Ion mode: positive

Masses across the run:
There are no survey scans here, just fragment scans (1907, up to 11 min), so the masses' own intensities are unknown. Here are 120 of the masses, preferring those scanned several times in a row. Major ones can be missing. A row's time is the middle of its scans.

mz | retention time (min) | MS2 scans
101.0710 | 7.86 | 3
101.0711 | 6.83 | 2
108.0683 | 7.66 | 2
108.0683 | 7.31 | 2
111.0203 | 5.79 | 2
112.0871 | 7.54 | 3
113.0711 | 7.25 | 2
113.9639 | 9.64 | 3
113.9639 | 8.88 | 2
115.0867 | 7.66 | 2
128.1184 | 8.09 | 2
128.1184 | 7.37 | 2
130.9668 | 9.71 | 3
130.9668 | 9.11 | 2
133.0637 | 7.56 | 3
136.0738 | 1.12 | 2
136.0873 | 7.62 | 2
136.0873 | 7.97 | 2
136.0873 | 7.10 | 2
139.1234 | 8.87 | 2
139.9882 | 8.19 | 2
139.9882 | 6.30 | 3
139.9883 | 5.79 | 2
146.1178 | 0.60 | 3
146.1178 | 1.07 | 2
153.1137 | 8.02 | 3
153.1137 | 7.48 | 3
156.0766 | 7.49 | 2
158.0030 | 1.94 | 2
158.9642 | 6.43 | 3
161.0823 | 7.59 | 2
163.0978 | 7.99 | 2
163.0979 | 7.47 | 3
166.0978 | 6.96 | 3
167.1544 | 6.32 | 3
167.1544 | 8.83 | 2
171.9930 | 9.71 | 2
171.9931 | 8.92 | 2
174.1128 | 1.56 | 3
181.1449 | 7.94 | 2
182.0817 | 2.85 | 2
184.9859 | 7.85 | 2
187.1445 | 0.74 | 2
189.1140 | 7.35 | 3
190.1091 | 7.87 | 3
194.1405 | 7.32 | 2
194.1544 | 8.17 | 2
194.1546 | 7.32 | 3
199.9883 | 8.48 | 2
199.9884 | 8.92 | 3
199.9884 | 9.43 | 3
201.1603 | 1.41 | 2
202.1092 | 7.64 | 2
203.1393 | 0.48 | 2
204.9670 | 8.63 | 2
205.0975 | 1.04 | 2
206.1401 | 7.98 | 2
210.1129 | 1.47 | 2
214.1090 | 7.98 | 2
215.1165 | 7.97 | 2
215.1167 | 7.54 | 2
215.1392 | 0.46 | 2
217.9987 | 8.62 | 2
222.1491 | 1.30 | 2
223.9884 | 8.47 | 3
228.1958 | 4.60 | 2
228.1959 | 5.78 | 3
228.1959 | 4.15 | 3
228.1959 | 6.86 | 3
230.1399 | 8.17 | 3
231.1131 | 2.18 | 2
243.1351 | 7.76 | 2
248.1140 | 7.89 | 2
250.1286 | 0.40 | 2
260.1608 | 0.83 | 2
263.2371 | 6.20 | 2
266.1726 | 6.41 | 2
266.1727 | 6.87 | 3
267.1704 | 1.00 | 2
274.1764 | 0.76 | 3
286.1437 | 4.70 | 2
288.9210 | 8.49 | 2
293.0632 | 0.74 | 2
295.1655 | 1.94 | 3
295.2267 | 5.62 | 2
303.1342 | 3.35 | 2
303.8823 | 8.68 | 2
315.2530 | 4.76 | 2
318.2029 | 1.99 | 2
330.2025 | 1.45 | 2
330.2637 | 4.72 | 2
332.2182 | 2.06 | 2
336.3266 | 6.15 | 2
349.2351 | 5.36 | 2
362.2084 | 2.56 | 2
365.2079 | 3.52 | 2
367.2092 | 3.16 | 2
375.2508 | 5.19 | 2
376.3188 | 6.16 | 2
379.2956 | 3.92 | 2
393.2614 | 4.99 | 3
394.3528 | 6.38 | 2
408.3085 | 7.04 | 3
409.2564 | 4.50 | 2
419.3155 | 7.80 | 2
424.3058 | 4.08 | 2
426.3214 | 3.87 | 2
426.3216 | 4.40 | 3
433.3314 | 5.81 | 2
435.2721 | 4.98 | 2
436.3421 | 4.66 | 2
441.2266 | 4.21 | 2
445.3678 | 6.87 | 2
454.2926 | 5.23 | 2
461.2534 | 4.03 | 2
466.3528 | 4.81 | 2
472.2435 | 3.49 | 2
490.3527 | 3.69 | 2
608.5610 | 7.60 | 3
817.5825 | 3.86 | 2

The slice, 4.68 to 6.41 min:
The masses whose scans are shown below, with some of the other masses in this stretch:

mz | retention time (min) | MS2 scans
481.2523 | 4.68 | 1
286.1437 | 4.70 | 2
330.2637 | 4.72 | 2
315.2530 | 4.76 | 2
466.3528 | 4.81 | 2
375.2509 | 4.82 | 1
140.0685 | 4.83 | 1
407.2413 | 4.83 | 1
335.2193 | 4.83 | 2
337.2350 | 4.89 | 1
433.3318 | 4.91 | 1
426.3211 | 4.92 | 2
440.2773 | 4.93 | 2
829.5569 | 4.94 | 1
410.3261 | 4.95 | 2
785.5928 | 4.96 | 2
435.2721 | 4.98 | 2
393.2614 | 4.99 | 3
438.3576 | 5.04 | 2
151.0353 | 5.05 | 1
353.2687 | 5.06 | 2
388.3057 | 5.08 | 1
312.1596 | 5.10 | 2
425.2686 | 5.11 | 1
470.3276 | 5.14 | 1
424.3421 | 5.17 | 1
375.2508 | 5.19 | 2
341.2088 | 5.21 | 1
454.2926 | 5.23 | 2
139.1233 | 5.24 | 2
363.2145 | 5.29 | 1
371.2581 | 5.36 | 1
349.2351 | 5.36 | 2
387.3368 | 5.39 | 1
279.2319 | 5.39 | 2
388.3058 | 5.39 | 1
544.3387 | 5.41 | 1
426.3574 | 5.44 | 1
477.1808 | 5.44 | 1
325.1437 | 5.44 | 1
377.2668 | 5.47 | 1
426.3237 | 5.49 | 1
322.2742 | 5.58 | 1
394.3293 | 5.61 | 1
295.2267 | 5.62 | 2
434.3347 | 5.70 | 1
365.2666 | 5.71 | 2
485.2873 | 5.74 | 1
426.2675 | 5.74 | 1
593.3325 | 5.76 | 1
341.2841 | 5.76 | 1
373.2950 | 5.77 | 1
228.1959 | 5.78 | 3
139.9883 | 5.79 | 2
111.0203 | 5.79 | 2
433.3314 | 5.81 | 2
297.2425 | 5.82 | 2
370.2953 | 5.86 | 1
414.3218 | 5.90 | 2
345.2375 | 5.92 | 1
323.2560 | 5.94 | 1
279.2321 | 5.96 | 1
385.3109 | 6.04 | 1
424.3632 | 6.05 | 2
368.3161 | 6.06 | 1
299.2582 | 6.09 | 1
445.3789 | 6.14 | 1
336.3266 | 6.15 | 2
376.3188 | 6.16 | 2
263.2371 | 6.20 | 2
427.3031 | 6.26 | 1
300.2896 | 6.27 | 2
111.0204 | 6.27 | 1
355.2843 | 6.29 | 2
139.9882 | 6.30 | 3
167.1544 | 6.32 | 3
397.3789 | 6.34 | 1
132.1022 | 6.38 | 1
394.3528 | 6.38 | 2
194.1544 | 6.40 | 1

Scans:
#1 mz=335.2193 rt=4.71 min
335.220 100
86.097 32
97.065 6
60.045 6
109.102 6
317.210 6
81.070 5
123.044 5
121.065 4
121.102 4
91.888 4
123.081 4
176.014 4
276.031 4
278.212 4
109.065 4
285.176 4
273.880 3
Low-mass fragments fit 123.081 C8H11O+, 123.044 C7H7O2+, 121.102 C9H13+, 121.065 C8H9O+, 109.102 C8H13+, 109.065 C7H9O+, 97.065 C6H9O+, 86.097 C5H12N+, 81.070 C6H9+, 60.045 C2H6NO+. Commonly read as 86.097 (leucine or isoleucine immonium), though other structures fit. No confident formula. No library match.

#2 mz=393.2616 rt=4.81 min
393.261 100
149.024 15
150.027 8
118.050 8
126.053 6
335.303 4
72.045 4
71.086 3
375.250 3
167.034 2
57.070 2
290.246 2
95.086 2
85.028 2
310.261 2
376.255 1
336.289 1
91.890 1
Ion formula probably C21H38NaO5+. This ion alone may not settle the call.

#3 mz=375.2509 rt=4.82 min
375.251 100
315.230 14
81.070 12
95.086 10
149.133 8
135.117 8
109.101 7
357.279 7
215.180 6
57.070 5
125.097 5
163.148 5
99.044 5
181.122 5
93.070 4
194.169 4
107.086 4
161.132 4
Ion formula probably C21H36NaO4+. (p = 0.55).
Peaks:
- 57.070 C4H9+
- 81.070 C6H9+
- 93.070 C7H9+
- 95.086 C7H11+
- 99.044 C5H7O2+
- 107.086 C8H11+
- 109.101 C8H13+
- 125.097 C8H13O+
- 135.117 C10H15+
- 149.133 C11H17+
- 161.132 C12H17+
- 163.148 C12H19+
- 181.122 C11H17O2+
- 215.180 C16H23+
- 315.230 C19H32NaO2+
- 375.251 C21H36NaO4+ precursor

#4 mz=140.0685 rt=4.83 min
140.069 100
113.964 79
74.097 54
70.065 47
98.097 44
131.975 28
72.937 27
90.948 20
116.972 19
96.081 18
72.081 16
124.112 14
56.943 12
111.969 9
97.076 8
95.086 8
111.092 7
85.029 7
Ion formula probably C5H11NNaO2+. The call may need more than this one scan.

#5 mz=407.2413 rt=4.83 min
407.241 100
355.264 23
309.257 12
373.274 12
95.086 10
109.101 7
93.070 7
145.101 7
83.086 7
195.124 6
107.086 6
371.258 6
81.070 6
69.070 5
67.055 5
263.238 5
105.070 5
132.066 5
Ion formula probably C21H36NaO6+. This ion alone may not settle the call. (p = 0.51).
Peaks:
- 67.055 C5H7+
- 69.070 C5H9+
- 81.070 C6H9+
- 83.086 C6H11+
- 93.070 C7H9+
- 95.086 C7H11+
- 105.070 C8H9+
- 107.086 C8H11+
- 109.101 C8H13+
- 145.101 C11H13+
- 195.124 C8H19O5+
- 263.238 C18H31O+
- 407.241 C21H36NaO6+ precursor

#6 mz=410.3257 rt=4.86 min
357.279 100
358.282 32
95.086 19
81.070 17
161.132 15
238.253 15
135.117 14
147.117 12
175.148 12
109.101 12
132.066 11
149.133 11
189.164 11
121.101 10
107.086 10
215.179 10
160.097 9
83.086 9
C24H44NO4+; most likely C24H40O4 as [M+NH4]+. No structure assigned. (p = 0.95).
Peaks:
- 81.070 C6H9+
- 83.086 C6H11+
- 95.086 C7H11+
- 107.086 C8H11+
- 109.101 C8H13+
- 121.101 C9H13+
- 135.117 C10H15+
- 147.117 C11H15+
- 149.133 C11H17+
- 160.097 C7H14NO3+
- 161.132 C12H17+
- 175.148 C13H19+
- 189.164 C14H21+
- 215.179 C16H23+
- 238.253 C16H32N+
- 357.279 C24H37O2+
Candidates for C24H40O4 [M+NH4]+, with the chance of each:
- Deoxycholic acid, CC(CCC(=O)O)C1CCC2C3CCC4CC(O)CCC4(C)C3CC(O)C12C (26%)
- Hyodeoxycholic acid, CC(CCC(=O)O)C1CCC2C3CC(O)C4CC(O)CCC4(C)C3CCC12C (9%)
- CC(CCC(=O)O)C1CCC2C3CCC4CC(O)CCC4(C)C3C(O)CC12C (5%)
- Avideoxycholic acid, CC(CCC(=O)O)C1C(O)CC2C3CCC4CC(O)CCC4(C)C3CCC21C (4%)
- 1beta,3alpha-Dihydroxy-5beta-cholan-24-oic Acid, CC(CCC(=O)O)C1CCC2C3CCC4CC(O)CC(O)C4(C)C3CCC12C (3%)
- none of these (53%)

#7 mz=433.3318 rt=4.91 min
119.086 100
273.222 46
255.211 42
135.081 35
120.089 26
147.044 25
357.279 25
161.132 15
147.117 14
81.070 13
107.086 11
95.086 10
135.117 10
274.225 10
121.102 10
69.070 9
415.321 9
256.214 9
Composition C27H45O4+; not identified further. A better scan would help confirm this. (p = 0.96).
Peaks:
- 69.070 C5H9+
- 81.070 C6H9+
- 95.086 C7H11+
- 107.086 C8H11+
- 119.086 C9H11+
- 121.102 C9H13+
- 135.081 C9H11O+
- 135.117 C10H15+
- 147.044 C9H7O2+
- 147.117 C11H15+
- 161.132 C12H17+
- 255.211 C19H27+
- 273.222 C19H29O+
- 357.279 C24H37O2+
- 415.321 C27H43O3+

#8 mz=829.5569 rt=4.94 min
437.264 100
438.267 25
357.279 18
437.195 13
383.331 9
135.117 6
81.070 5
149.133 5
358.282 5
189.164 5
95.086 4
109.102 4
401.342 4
Low-mass fragments fit 135.117 C10H15+, 81.070 C6H9+. No confident formula. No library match.

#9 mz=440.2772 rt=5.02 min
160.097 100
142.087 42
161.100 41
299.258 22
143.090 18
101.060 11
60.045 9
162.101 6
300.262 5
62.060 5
Ion formula probably C20H43NO7P+. (p = 0.53).
Peaks:
- 60.045 C2H6NO+
- 62.060 C2H8NO+
- 101.060 C5H9O2+
- 142.087 C7H12NO2+
- 160.097 C7H14NO3+
- 299.258 C18H35O3+

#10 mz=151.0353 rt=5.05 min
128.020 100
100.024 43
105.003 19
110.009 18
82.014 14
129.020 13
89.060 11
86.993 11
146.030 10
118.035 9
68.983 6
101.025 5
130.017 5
Reads as magnesium adduct ion (MgC5H7N2O2+). (p = 0.79)

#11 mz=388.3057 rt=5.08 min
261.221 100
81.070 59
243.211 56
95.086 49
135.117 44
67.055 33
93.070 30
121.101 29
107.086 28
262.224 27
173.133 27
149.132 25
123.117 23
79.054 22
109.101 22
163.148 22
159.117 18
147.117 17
C21H42NO5+; most likely C21H38O5 as [M+NH4]+. No structure assigned. (p = 0.95).
Peaks:
- 67.055 C5H7+
- 79.054 C6H7+
- 81.070 C6H9+
- 93.070 C7H9+
- 95.086 C7H11+
- 107.086 C8H11+
- 109.101 C8H13+
- 121.101 C9H13+
- 123.117 C9H15+
- 135.117 C10H15+
- 147.117 C11H15+
- 149.132 C11H17+
- 159.117 C12H15+
- 163.148 C12H19+
- 173.133 C13H17+
- 243.211 C18H27+
- 261.221 C18H29O+

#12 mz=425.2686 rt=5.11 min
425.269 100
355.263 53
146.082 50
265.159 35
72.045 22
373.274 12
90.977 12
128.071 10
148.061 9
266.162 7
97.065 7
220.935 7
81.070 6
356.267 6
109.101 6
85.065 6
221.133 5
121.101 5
Ion formula probably C27H37O4+.

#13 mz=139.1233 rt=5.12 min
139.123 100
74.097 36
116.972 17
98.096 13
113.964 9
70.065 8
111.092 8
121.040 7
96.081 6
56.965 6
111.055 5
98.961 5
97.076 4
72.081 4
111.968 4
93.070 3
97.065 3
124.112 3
Ion formula probably C8H15N2+. A better scan would help confirm this. (p = 0.72).
Peaks:
- 70.065 C4H8N+
- 72.081 C4H10N+
- 74.097 C4H12N+
- 93.070 C7H9+
- 96.081 C6H10N+
- 97.076 C5H9N2+
- 98.096 C6H12N+
- 111.092 C6H11N2+
- 139.123 C8H15N2+ precursor

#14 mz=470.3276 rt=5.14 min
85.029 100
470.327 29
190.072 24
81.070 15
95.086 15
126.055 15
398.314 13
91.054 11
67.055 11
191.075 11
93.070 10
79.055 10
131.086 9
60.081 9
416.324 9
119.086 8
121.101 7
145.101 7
Tentatively the lipid CAR 22:7 (C29H43NO4, [M+H]+). (p = 0.72).
Peaks:
- 60.081 C3H10N+
- 67.055 C5H7+
- 79.055 C6H7+
- 81.070 C6H9+
- 85.029 C4H5O2+
- 91.054 C7H7+
- 93.070 C7H9+
- 95.086 C7H11+
- 119.086 C9H11+
- 121.101 C9H13+
- 126.055 C6H8NO2+
- 131.086 C10H11+
- 145.101 C11H13+
- 470.327 C29H44NO4+ precursor

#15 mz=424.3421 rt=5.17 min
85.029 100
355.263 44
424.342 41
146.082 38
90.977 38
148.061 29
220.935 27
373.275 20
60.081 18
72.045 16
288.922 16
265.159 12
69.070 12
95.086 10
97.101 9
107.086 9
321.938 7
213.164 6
Ion formula probably C25H46NO4+. (p = 0.90). Likely class: Fatty Acyls.
Peaks:
- 60.081 C3H10N+
- 69.070 C5H9+
- 72.045 C3H6NO+
- 85.029 C4H5O2+
- 95.086 C7H11+
- 97.101 C7H13+
- 107.086 C8H11+
- 146.082 C6H12NO3+
- 148.061 C5H10NO4+
- 213.164 C16H21+
- 424.342 C25H46NO4+ precursor

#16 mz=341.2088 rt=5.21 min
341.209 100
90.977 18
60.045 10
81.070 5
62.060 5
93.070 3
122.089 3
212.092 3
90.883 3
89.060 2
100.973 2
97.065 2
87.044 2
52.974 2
Ion formula probably C17H34KO4+. This ion alone may not settle the call.

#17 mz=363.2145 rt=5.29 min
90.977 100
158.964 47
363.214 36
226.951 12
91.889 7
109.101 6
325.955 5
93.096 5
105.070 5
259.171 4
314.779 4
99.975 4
Composition C19H32NaO5+; not identified further. This ion alone may not settle the call. Some main peaks are unassigned, so the spectrum may be mixed.

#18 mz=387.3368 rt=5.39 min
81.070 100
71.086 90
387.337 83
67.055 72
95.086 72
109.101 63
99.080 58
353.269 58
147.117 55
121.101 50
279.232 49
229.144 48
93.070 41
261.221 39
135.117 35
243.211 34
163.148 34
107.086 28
Tentative formulas, best first: C25H43N2O+ 0.55. The first would be C25H42N2O as [M+H]+. Under C25H43N2O+: peaks explained: 261.221 C18H29O+, 243.211 C18H27+, 163.148 C12H19+, 147.117 C11H15+, 135.117 C10H15+, 121.101 C9H13+, 109.101 C8H13+, 107.086 C8H11+, 99.080 C6H11O+, 95.086 C7H11+, 93.070 C7H9+, 81.070 C6H9+, 71.086 C5H11+, 67.055 C5H7+. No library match.

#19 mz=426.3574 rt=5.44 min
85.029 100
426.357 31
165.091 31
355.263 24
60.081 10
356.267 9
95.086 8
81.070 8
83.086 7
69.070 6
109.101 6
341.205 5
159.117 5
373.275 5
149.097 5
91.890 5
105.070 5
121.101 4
Ion formula probably C25H48NO4+. (p = 0.76). Likely class: Fatty Acyls.
Peaks:
- 60.081 C3H10N+
- 69.070 C5H9+
- 81.070 C6H9+
- 83.086 C6H11+
- 85.029 C4H5O2+
- 95.086 C7H11+
- 105.070 C8H9+
- 109.101 C8H13+
- 121.101 C9H13+
- 149.097 C10H13O+
- 159.117 C12H15+
- 165.091 C10H13O2+
- 426.357 C25H48NO4+ precursor

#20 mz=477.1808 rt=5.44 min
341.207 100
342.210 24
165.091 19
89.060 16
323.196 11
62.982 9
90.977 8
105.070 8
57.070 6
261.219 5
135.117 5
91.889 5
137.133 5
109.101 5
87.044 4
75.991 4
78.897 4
Low-mass fragments fit 165.091 C10H13O2+, 135.117 C10H15+, 105.070 C8H9+, 89.060 C4H9O2+, 57.070 C4H9+. Commonly read as 89.060 (polyethylene glycol unit), though other structures fit. No confident formula. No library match.

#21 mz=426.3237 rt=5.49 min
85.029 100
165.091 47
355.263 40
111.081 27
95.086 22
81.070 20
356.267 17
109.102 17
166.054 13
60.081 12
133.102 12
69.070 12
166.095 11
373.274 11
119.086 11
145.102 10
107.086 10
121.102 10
Likely cholic acid, CC(CCC(=O)O)C1CCC2C3C(O)CC4CC(O)CCC4(C)C3CC(O)C12C or a close isomer (C24H40O5, [M+NH4]+). (p = 0.81). Likely class: Steroids and steroid derivatives.
Peaks:
- 69.070 C5H9+
- 81.070 C6H9+
- 85.029 C4H5O2+
- 95.086 C7H11+
- 107.086 C8H11+
- 109.102 C8H13+
- 111.081 C7H11O+
- 119.086 C9H11+
- 121.102 C9H13+
- 133.102 C10H13+
- 145.102 C11H13+
- 165.091 C10H13O2+
- 355.263 C24H35O2+
- 373.274 C24H37O3+
Candidates for C24H40O5 [M+NH4]+, with the chance of each:
- cholic acid, CC(CCC(=O)O)C1CCC2C3C(O)CC4CC(O)CCC4(C)C3CC(O)C12C (12%)
- avicholic acid, CC(CCC(=O)O)C1C(O)CC2C3C(O)CC4CC(O)CCC4(C)C3CCC21C (7%)
- 3alpha,11beta,12beta-Trihydroxy-5beta-cholan-24-oic Acid, CC(CCC(=O)O)C1CCC2C3CCC4CC(O)CCC4(C)C3C(O)C(O)C12C (7%)
- 6a,12a-Dihydroxylithocholic acid, CC(CCC(=O)O)C1CCC2C3CC(O)C4CC(O)CCC4(C)C3CC(O)C12C (5%)
- 3alpha,12alpha,15alpha-Trihydroxy-5beta-cholan-24-oic Acid, CC(CCC(=O)O)C1CC(O)C2C3CCC4CC(O)CCC4(C)C3CC(O)C12C (5%)
- none of these (64%)

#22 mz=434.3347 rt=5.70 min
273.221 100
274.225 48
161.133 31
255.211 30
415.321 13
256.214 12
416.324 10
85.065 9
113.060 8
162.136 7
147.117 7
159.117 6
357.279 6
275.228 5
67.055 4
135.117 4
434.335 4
Tentatively CC1CCC2(OC1)OC1CC3C4CCC5CC(O)(O)CCC5(C)C4CCC3(C)C1C2C or a related isomer (C27H44O4, [M+H]+). What was isolated is the M+1 isotope of that ion. (p = 0.50)

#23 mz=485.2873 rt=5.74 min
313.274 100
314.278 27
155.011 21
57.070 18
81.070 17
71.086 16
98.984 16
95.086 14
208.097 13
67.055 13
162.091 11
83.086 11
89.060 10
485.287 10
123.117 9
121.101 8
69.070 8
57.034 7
Probably LPG 16:0, C22H45O9P, as [M+H]+. (p = 0.74).
Peaks:
- 57.034 C3H5O+
- 57.070 C4H9+
- 67.055 C5H7+
- 69.070 C5H9+
- 71.086 C5H11+
- 81.070 C6H9+
- 83.086 C6H11+
- 89.060 C4H9O2+
- 95.086 C7H11+
- 98.984 H4O4P+
- 121.101 C9H13+
- 123.117 C9H15+
- 155.011 C3H8O5P+
- 313.274 C19H37O3+
- 485.287 C22H46O9P+ precursor

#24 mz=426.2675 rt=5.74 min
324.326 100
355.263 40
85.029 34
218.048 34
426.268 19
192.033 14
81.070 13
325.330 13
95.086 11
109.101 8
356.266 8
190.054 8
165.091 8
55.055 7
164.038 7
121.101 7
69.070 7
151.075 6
Low-mass fragments fit 165.091 C10H13O2+, 121.101 C9H13+, 109.101 C8H13+, 95.086 C7H11+, 85.029 C4H5O2+, 81.070 C6H9+, 69.070 C5H9+, 55.055 C4H7+. No confident formula. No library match.

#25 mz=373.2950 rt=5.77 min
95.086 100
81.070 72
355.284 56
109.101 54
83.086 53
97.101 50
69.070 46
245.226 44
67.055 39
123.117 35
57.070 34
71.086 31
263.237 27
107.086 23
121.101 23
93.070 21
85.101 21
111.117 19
Probably MG 18:1;O, C21H40O5, as [M+H]+. (p = 0.89).
Peaks:
- 57.070 C4H9+
- 67.055 C5H7+
- 69.070 C5H9+
- 71.086 C5H11+
- 81.070 C6H9+
- 83.086 C6H11+
- 85.101 C6H13+
- 93.070 C7H9+
- 95.086 C7H11+
- 97.101 C7H13+
- 107.086 C8H11+
- 109.101 C8H13+
- 111.117 C8H15+
- 121.101 C9H13+
- 123.117 C9H15+
- 245.226 C18H29+
- 263.237 C18H31O+
- 355.284 C21H39O4+

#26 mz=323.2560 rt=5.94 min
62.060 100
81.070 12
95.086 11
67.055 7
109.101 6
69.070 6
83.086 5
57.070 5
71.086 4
Composition C18H36NaO3+; not identified further. This ion alone may not settle the call. Some main peaks are unassigned, so the spectrum may be mixed.

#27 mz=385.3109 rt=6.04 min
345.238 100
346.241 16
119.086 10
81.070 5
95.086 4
Composition C26H41O2+; not identified further. Some main peaks are unassigned, so the spectrum may be mixed.

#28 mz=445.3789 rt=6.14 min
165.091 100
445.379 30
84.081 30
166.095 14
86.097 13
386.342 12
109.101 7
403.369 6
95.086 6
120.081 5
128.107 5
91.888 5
Tentative formulas, best first: C28H49N2O2+ 0.67. The first would be C28H48N2O2 as [M+H]+. Under C28H49N2O2+: assigned product ions: 403.369 C26H47N2O+, 386.342 C26H44NO+, 165.091 C10H13O2+, 128.107 C7H14NO+, 120.081 C8H10N+, 109.101 C8H13+, 95.086 C7H11+, 86.097 C5H12N+, 84.081 C5H10N+. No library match.

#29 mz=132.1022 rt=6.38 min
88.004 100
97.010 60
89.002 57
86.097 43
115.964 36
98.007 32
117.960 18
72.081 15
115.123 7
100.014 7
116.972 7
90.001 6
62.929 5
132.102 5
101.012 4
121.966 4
Composition C6H14NO2+; not identified further. Some main peaks are unassigned, so the spectrum may be mixed.

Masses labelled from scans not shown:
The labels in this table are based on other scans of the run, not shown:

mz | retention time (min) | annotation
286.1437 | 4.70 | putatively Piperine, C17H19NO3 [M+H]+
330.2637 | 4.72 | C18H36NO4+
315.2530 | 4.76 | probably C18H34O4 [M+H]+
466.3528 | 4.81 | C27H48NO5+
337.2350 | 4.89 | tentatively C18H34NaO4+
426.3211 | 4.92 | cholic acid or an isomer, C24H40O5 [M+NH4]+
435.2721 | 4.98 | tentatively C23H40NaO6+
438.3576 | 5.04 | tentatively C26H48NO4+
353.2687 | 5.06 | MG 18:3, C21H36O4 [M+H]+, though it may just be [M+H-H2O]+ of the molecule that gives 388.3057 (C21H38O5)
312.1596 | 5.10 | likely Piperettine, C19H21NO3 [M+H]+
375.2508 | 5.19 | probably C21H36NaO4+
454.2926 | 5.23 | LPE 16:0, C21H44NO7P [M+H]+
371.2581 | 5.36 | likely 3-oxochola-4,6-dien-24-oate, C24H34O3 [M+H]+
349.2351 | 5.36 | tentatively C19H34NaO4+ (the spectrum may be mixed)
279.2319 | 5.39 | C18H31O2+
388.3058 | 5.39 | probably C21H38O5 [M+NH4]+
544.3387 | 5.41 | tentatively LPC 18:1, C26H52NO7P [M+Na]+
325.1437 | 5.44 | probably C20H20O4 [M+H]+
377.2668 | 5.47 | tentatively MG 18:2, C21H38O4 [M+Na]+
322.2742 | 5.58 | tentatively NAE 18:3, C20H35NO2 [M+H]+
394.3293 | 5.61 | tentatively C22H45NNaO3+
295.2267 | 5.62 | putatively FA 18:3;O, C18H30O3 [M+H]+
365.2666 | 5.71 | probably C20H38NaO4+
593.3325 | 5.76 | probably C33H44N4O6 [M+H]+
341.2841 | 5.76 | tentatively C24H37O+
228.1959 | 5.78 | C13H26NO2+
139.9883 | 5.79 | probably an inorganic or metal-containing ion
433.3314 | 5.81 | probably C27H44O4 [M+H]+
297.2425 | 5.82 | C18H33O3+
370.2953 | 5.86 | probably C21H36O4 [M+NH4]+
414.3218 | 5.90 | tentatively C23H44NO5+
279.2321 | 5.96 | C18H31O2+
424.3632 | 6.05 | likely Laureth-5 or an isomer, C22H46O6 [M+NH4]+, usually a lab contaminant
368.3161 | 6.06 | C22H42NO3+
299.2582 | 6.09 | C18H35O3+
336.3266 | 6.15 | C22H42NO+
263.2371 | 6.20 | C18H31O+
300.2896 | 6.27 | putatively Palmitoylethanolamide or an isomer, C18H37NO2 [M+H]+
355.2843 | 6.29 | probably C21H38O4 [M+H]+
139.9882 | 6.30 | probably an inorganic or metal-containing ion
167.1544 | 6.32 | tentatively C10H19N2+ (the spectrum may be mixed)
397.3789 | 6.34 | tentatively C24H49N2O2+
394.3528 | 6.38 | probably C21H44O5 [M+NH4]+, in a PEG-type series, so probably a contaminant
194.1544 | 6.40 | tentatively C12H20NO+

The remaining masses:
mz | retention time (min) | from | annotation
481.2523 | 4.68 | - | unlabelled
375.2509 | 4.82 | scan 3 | tentatively C21H36NaO4+
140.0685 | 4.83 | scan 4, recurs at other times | tentatively C5H11NNaO2+ (perhaps background, or a peak's tail)
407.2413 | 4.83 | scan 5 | tentatively C21H36NaO6+
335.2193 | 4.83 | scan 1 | unlabelled
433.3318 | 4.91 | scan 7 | probably C27H45O4+
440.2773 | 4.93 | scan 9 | tentatively C20H43NO7P+
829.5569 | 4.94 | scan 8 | unlabelled
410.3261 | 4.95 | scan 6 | probably C24H40O4 [M+NH4]+
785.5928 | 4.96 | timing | probably [2M+H]+ of the molecule that gives 410.3261 (C24H40O4)
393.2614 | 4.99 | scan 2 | tentatively C21H38NaO5+
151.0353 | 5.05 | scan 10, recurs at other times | probably a magnesium adduct ion (perhaps background, or a peak's tail)
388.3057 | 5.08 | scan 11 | probably C21H38O5 [M+NH4]+
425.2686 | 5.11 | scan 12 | tentatively C27H37O4+
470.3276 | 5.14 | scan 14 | tentatively CAR 22:7, C29H43NO4 [M+H]+
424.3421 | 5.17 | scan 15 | tentatively C25H46NO4+
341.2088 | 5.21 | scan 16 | tentatively C17H34KO4+
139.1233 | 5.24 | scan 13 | tentatively C8H15N2+
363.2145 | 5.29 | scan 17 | probably C19H32NaO5+ (the spectrum may be mixed)
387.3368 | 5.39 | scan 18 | unlabelled
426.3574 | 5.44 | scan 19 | tentatively C25H48NO4+
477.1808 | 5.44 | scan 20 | unlabelled
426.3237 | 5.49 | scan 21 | likely cholic acid or an isomer, C24H40O5 [M+NH4]+
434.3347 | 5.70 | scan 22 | perhaps an isotope peak of C27H45O4+
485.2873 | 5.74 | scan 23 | likely LPG 16:0, C22H45O9P [M+H]+
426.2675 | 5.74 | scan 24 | unlabelled
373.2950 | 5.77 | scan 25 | likely MG 18:1;O, C21H40O5 [M+H]+
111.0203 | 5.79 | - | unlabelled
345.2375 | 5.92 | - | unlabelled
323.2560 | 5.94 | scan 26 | probably C18H36NaO3+ (the spectrum may be mixed)
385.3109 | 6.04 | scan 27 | probably C26H41O2+ (the spectrum may be mixed)
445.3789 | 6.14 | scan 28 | unlabelled
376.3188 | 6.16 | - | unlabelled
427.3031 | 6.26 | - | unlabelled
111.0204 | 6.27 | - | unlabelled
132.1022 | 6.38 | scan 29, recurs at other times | probably C6H14NO2+ (the spectrum may be mixed) (perhaps background, or a peak's tail)

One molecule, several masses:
- At 4.95 min, 2 masses probably come from one molecule, C24H40O4: 410.3261 [M+NH4]+ and 785.5928 [2M+H]+.